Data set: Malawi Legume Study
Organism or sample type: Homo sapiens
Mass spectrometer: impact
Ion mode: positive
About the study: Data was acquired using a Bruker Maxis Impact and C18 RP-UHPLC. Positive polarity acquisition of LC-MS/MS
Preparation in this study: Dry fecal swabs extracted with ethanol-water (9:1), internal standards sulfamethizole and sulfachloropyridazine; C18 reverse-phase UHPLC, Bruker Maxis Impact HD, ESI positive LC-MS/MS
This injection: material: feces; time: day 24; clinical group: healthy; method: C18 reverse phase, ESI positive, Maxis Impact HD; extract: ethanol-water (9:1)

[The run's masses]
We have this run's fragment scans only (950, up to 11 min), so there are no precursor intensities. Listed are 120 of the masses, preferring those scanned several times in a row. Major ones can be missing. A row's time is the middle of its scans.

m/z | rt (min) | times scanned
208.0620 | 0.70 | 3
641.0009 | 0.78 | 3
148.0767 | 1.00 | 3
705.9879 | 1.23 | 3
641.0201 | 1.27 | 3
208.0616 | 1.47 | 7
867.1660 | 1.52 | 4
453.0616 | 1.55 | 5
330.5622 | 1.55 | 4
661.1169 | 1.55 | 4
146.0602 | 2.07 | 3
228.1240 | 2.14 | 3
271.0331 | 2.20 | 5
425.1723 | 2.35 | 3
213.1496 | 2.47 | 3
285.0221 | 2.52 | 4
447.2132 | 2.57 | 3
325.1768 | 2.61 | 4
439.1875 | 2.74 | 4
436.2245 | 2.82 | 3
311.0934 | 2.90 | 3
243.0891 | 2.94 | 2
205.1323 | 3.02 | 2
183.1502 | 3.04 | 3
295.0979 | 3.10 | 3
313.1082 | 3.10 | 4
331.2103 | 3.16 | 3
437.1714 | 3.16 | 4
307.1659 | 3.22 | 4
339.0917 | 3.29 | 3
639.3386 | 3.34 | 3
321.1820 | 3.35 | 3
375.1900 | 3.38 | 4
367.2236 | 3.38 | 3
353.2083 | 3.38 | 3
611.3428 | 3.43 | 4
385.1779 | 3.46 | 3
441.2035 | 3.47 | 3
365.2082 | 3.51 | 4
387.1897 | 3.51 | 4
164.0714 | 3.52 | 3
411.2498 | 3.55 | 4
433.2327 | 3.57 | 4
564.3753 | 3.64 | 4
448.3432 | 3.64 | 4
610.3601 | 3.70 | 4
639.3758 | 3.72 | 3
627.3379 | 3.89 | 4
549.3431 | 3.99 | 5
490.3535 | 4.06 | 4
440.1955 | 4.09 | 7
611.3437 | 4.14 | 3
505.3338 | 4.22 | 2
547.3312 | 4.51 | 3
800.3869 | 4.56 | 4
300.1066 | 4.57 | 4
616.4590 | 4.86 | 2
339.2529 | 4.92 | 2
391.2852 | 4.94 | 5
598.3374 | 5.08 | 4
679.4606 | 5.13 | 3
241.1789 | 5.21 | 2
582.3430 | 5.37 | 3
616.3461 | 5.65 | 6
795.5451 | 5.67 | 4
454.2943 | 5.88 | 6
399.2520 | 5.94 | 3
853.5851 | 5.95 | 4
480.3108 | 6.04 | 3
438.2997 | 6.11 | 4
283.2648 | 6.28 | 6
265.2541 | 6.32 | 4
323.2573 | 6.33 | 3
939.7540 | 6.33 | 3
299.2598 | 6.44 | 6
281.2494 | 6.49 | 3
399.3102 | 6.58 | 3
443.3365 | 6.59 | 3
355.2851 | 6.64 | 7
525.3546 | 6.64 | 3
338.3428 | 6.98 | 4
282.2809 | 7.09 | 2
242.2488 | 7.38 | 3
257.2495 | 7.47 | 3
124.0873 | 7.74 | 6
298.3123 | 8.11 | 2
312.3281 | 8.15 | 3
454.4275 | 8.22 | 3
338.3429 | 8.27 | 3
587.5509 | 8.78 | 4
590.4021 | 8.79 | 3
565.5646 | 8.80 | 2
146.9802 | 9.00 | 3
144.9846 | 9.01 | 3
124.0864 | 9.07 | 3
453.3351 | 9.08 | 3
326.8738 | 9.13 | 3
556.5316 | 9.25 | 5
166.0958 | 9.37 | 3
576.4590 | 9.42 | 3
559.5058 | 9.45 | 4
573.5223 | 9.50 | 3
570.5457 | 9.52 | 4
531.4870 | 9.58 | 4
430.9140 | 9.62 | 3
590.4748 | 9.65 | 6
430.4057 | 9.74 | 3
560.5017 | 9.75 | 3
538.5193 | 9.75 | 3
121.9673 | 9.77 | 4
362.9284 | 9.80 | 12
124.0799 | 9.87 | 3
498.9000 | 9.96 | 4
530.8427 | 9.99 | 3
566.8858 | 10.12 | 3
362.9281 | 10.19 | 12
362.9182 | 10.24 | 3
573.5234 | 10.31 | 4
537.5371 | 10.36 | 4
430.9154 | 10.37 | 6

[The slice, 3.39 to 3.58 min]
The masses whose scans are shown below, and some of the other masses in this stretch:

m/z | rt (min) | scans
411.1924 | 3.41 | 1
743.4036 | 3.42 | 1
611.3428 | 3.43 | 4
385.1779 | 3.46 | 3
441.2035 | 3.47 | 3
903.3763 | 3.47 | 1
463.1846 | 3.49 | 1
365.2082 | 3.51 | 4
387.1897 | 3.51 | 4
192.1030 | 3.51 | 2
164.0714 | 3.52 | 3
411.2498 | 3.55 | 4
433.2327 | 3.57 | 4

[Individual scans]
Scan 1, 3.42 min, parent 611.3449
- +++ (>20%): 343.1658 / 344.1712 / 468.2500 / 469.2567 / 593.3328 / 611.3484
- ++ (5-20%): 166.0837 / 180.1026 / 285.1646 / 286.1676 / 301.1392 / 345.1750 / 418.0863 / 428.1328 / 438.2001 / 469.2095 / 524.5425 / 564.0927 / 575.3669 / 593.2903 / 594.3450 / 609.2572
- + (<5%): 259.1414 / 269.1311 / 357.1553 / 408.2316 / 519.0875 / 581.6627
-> Best ion formula, uncertain: C33H47N4O7+.
Possible structures for C33H46N4O7 [M+H]+ (probability):
CCC1C(C=C2NC(Cc3[nH]c(CC4NC(=O)C(C(C)O)=C4C)c(C)c3CCC(=O)O)=C(CCC(=O)O)C2C)NC(=O)C1C 0.10
other 0.90
Peak assignments:
611.3484 C33H47N4O7+ (precursor)
593.3328 C33H45N4O6+
469.2567 C28H37O6+
469.2095 C24H29N4O6+
438.2001 C24H28N3O5+
408.2316 C24H30N3O3+
357.1553 C18H21N4O4+
344.1712 C16H26NO7+
343.1658 C19H23N2O4+
301.1392 C13H21N2O6+
269.1311 C21H17+
259.1414 C10H19N4O4+
180.1026 C10H14NO2+

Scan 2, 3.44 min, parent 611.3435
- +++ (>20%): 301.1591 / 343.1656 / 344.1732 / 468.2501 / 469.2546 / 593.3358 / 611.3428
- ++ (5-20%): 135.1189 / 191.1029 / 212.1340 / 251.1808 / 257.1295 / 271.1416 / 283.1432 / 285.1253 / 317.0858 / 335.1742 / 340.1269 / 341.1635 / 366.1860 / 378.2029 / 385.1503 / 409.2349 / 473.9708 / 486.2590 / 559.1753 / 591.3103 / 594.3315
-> C33H47N4O7+; most likely C33H46N4O7 as [M+H]+. No structure assigned. Class: Tetrapyrroles and derivatives. This scan alone may not settle the call.
Peak assignments:
611.3428 C33H47N4O7+ (precursor)
593.3358 C33H45N4O6+
486.2590 C26H36N3O6+
385.1503 C19H21N4O5+
378.2029 C19H28N3O5+
343.1656 C19H23N2O4+
341.1635 C18H21N4O3+
317.0858 C14H13N4O5+
301.1591 C22H21O+
283.1432 C17H19N2O2+
257.1295 C15H17N2O2+
251.1808 C19H23+
191.1029 C7H15N2O4+

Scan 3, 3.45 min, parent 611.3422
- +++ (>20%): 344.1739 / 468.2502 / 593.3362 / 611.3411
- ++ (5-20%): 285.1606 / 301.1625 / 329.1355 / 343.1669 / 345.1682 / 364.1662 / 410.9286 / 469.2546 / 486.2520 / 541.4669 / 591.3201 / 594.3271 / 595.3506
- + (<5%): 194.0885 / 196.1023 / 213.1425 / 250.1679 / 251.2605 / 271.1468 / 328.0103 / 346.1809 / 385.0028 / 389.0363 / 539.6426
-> C33H47N4O7+; most likely C33H46N4O7 as [M+H]+. No structure assigned. This scan alone may not settle the call.
Peak assignments:
611.3411 C33H47N4O7+ (precursor)
593.3362 C33H45N4O6+
364.1662 C21H22N3O3+
329.1355 C14H21N2O7+
285.1606 C17H21N2O2+
271.1468 C21H19+

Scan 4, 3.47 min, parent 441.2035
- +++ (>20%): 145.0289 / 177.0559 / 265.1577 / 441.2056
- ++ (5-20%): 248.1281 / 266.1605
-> C24H28N2O6, [M+H]+: Diferuloyl putrescine or an isomer (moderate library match). COc1cc(C=CC(=O)NCCCCNC(=O)C=Cc2ccc(O)c(OC)c2)ccc1O.
Peak assignments:
441.2056 C24H29N2O6+ (precursor)
265.1577 C19H21O+
248.1281 C14H18NO3+
177.0559 C10H9O3+
145.0289 C9H5O2+

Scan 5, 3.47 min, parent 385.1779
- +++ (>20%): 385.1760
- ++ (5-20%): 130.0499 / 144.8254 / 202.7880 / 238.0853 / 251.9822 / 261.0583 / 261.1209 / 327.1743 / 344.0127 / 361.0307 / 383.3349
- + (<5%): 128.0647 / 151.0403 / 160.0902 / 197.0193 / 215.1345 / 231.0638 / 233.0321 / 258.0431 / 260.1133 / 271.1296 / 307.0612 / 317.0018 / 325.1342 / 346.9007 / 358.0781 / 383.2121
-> Best ion formula, uncertain: C21H25N2O5+. This scan alone may not settle the call.

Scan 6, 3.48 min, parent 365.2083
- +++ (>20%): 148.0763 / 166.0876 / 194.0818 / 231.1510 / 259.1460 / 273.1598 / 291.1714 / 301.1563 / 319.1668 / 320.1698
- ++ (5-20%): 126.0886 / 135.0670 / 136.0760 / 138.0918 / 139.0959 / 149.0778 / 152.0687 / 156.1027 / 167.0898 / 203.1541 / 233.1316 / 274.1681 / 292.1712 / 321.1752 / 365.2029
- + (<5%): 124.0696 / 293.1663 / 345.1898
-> Best ion formula, uncertain: C19H29N2O5+.
Peak assignments:
319.1668 C17H23N2O4+
301.1563 C17H21N2O3+
293.1663 C19H21N2O+
291.1714 C16H23N2O3+
273.1598 C16H21N2O2+
259.1460 C15H19N2O2+
233.1316 C18H17+
231.1510 C14H19N2O+
203.1541 C13H19N2+
194.0818 C10H12NO3+
166.0876 C9H12NO2+
156.1027 C8H14NO2+
148.0763 C9H10NO+
138.0918 C8H12NO+
136.0760 C8H10NO+

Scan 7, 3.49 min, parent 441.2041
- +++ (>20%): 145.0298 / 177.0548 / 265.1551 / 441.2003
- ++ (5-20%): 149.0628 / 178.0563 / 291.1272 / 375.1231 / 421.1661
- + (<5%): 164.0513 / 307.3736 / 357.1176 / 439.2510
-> [M+H]+ of C24H28N2O6; probably Diferuloyl putrescine, COc1cc(C=CC(=O)NCCCCNC(=O)C=Cc2ccc(O)c(OC)c2)ccc1O or a near isomer.
Possible structures for C24H28N2O6 [M+H]+ (probability):
Diferuloyl putrescine, COc1cc(C=CC(=O)NCCCCNC(=O)C=Cc2ccc(O)c(OC)c2)ccc1O 0.45
other 0.55
Peak assignments:
441.2003 C24H29N2O6+ (precursor)
265.1551 C14H21N2O3+
177.0548 C10H9O3+

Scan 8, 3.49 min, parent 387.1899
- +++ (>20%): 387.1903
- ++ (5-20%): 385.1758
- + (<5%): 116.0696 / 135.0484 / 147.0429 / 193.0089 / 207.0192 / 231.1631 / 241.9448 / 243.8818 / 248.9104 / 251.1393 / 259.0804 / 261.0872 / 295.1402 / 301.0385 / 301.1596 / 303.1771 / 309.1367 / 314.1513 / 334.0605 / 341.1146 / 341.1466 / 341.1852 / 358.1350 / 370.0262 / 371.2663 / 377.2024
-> Best ion formula, uncertain: C19H28N2NaO5+. Another ion of the same compound would help confirm this.

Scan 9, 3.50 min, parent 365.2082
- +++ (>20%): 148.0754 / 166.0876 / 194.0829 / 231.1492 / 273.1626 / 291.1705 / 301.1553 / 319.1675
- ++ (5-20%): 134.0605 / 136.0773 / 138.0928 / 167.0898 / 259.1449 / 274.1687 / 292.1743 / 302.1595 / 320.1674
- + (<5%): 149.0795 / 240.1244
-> Best ion formula, uncertain: C19H29N2O5+.
Peak assignments:
319.1675 C17H23N2O4+
301.1553 C17H21N2O3+
291.1705 C16H23N2O3+
259.1449 C15H19N2O2+
240.1244 C12H18NO4+
231.1492 C14H19N2O+
166.0876 C9H12NO2+
148.0754 C9H10NO+
134.0605 C8H8NO+

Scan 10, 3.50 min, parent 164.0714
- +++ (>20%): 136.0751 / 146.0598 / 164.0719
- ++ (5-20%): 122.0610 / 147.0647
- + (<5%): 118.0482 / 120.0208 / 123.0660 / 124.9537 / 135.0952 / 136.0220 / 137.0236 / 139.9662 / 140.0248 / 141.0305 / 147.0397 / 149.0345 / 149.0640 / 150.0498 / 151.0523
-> Best ion formula, uncertain: C9H10NO2+.
Peak assignments:
164.0719 C9H10NO2+ (precursor)
146.0598 C9H8NO+
136.0751 C8H10NO+
122.0610 C7H8NO+

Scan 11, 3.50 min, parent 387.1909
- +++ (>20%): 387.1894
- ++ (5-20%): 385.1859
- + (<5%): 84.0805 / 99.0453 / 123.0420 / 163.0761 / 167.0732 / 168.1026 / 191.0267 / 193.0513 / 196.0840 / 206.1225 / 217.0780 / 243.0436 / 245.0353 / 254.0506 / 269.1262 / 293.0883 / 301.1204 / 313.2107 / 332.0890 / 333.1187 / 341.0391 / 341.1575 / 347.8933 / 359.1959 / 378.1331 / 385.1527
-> Best ion formula, uncertain: C19H28N2NaO5+. Another ion of the same compound would help confirm this.

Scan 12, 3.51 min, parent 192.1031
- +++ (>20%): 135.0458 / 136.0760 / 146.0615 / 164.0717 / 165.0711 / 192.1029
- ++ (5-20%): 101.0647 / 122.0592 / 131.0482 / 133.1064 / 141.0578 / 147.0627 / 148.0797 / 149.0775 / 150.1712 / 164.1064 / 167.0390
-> Best ion formula, uncertain: C11H14NO2+.
Peak assignments:
192.1029 C11H14NO2+ (precursor)
164.1064 C10H14NO+
164.0717 C9H10NO2+
136.0760 C8H10NO+
131.0482 C9H7O+
122.0592 C7H8NO+

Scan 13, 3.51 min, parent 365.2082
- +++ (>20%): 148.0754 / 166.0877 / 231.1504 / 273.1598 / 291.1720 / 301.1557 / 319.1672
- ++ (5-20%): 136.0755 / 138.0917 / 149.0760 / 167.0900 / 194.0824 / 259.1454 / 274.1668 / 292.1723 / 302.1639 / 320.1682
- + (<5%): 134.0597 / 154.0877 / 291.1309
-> Best ion formula, uncertain: C19H29N2O5+.
Peak assignments:
319.1672 C17H23N2O4+
301.1557 C17H21N2O3+
291.1720 C16H23N2O3+
274.1668 C13H24NO5+
273.1598 C16H21N2O2+
259.1454 C15H19N2O2+
231.1504 C14H19N2O+
194.0824 C10H12NO3+
166.0877 C9H12NO2+
148.0754 C9H10NO+
138.0917 C8H12NO+
136.0755 C8H10NO+
134.0597 C8H8NO+

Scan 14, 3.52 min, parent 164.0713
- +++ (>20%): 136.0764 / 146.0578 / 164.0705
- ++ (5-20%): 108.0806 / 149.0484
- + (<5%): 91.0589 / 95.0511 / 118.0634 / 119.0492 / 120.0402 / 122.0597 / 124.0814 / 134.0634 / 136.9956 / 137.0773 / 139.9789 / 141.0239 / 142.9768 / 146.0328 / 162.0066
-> Best ion formula, uncertain: C9H10NO2+. Another ion of the same compound would help confirm this.
Peak assignments:
164.0705 C9H10NO2+ (precursor)
119.0492 C8H7O+

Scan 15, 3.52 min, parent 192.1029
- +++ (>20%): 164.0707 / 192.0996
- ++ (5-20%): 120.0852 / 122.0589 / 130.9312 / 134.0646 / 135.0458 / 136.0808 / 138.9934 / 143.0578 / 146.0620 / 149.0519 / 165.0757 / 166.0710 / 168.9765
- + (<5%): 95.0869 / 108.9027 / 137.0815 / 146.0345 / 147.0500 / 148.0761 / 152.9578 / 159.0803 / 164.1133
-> Losses from the precursor: C2H4 to 164.0707, C2H6O to 146.0620. Formula candidates: C11H14NO2+ 0.41. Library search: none.

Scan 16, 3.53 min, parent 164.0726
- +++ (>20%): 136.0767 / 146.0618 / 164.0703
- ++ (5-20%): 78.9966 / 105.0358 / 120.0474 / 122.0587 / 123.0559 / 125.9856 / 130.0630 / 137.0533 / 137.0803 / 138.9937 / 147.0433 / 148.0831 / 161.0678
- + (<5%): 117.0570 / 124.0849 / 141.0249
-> Losses from the precursor: H2O to 146.0618, CO to 136.0767. By mass alone: 136.0767 C8H10NO+. Often a marker: 136.0767 (tyrosine immonium); isomers are possible. No confident formula. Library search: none.

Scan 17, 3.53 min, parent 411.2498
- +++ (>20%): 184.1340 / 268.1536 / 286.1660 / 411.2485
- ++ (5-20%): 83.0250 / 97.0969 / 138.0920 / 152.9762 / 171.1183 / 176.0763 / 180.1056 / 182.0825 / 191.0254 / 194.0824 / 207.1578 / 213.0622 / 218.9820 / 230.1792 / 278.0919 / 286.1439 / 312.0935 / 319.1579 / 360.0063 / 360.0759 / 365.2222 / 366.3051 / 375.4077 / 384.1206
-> C21H35N2O6+; most likely C21H34N2O6 as [M+H]+. No structure assigned. This scan alone may not settle the call.
Peak assignments:
411.2485 C21H35N2O6+ (precursor)
286.1660 C14H24NO5+
268.1536 C14H22NO4+
207.1578 C10H23O4+
194.0824 C10H12NO3+
184.1340 C10H18NO2+
182.0825 C9H12NO3+
171.1183 C13H15+
138.0920 C8H12NO+
83.0250 C3H3N2O+

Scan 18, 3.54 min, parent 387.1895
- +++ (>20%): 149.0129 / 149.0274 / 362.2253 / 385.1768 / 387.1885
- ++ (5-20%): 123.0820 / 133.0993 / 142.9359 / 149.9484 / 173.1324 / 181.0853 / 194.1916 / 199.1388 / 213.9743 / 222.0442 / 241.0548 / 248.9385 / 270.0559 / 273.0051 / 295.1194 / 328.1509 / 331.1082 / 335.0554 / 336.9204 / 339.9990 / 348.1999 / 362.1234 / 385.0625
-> Best ion formula, uncertain: C19H28N2NaO5+. Another ion of the same compound would help confirm this.

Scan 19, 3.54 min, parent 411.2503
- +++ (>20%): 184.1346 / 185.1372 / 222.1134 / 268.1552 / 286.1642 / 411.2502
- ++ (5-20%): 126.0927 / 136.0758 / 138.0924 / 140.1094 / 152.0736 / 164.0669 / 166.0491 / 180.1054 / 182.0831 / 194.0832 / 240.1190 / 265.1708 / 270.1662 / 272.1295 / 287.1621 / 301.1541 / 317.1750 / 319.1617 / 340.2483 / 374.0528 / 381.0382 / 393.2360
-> Best ion formula, uncertain: C21H35N2O6+.
Peak assignments:
411.2502 C21H35N2O6+ (precursor)
393.2360 C21H33N2O5+
340.2483 C19H34NO4+
317.1750 C19H25O4+
286.1642 C14H24NO5+
268.1552 C14H22NO4+
265.1708 C18H21N2+
222.1134 C12H16NO3+
184.1346 C10H18NO2+
166.0491 C8H8NO3+
138.0924 C8H12NO+
136.0758 C8H10NO+
126.0927 C7H12NO+

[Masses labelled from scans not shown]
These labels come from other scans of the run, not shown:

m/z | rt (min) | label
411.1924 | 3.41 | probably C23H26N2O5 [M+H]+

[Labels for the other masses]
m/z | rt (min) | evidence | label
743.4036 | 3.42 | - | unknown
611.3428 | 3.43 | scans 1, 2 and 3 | probably C33H46N4O7 [M+H]+
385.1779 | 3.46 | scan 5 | tentatively C21H25N2O5+
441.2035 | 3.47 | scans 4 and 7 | likely Diferuloyl putrescine or an isomer, C24H28N2O6 [M+H]+
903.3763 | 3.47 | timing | probably [2M+Na]+ of the molecule that gives 441.2035 (likely Diferuloyl putrescine or an isomer)
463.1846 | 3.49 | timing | probably [M+Na]+ of the molecule that gives 441.2035 (likely Diferuloyl putrescine or an isomer)
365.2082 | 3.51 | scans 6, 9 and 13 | tentatively C19H29N2O5+
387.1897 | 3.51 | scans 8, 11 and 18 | tentatively C19H28N2NaO5+
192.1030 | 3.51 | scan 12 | tentatively C11H14NO2+
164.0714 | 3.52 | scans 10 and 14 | tentatively C9H10NO2+
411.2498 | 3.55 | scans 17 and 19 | probably C21H34N2O6 [M+H]+
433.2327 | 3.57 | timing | probably [M+Na]+ of the molecule that gives 411.2498 (C21H34N2O6)

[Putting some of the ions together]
- At 3.47 min, 3 masses probably come from one molecule, likely Diferuloyl putrescine or an isomer (C24H28N2O6): 441.2035 [M+H]+, 463.1846 [M+Na]+ and 903.3763 [2M+Na]+.
- At 3.55 min, 2 masses probably come from one molecule, C21H34N2O6: 411.2498 [M+H]+ and 433.2327 [M+Na]+.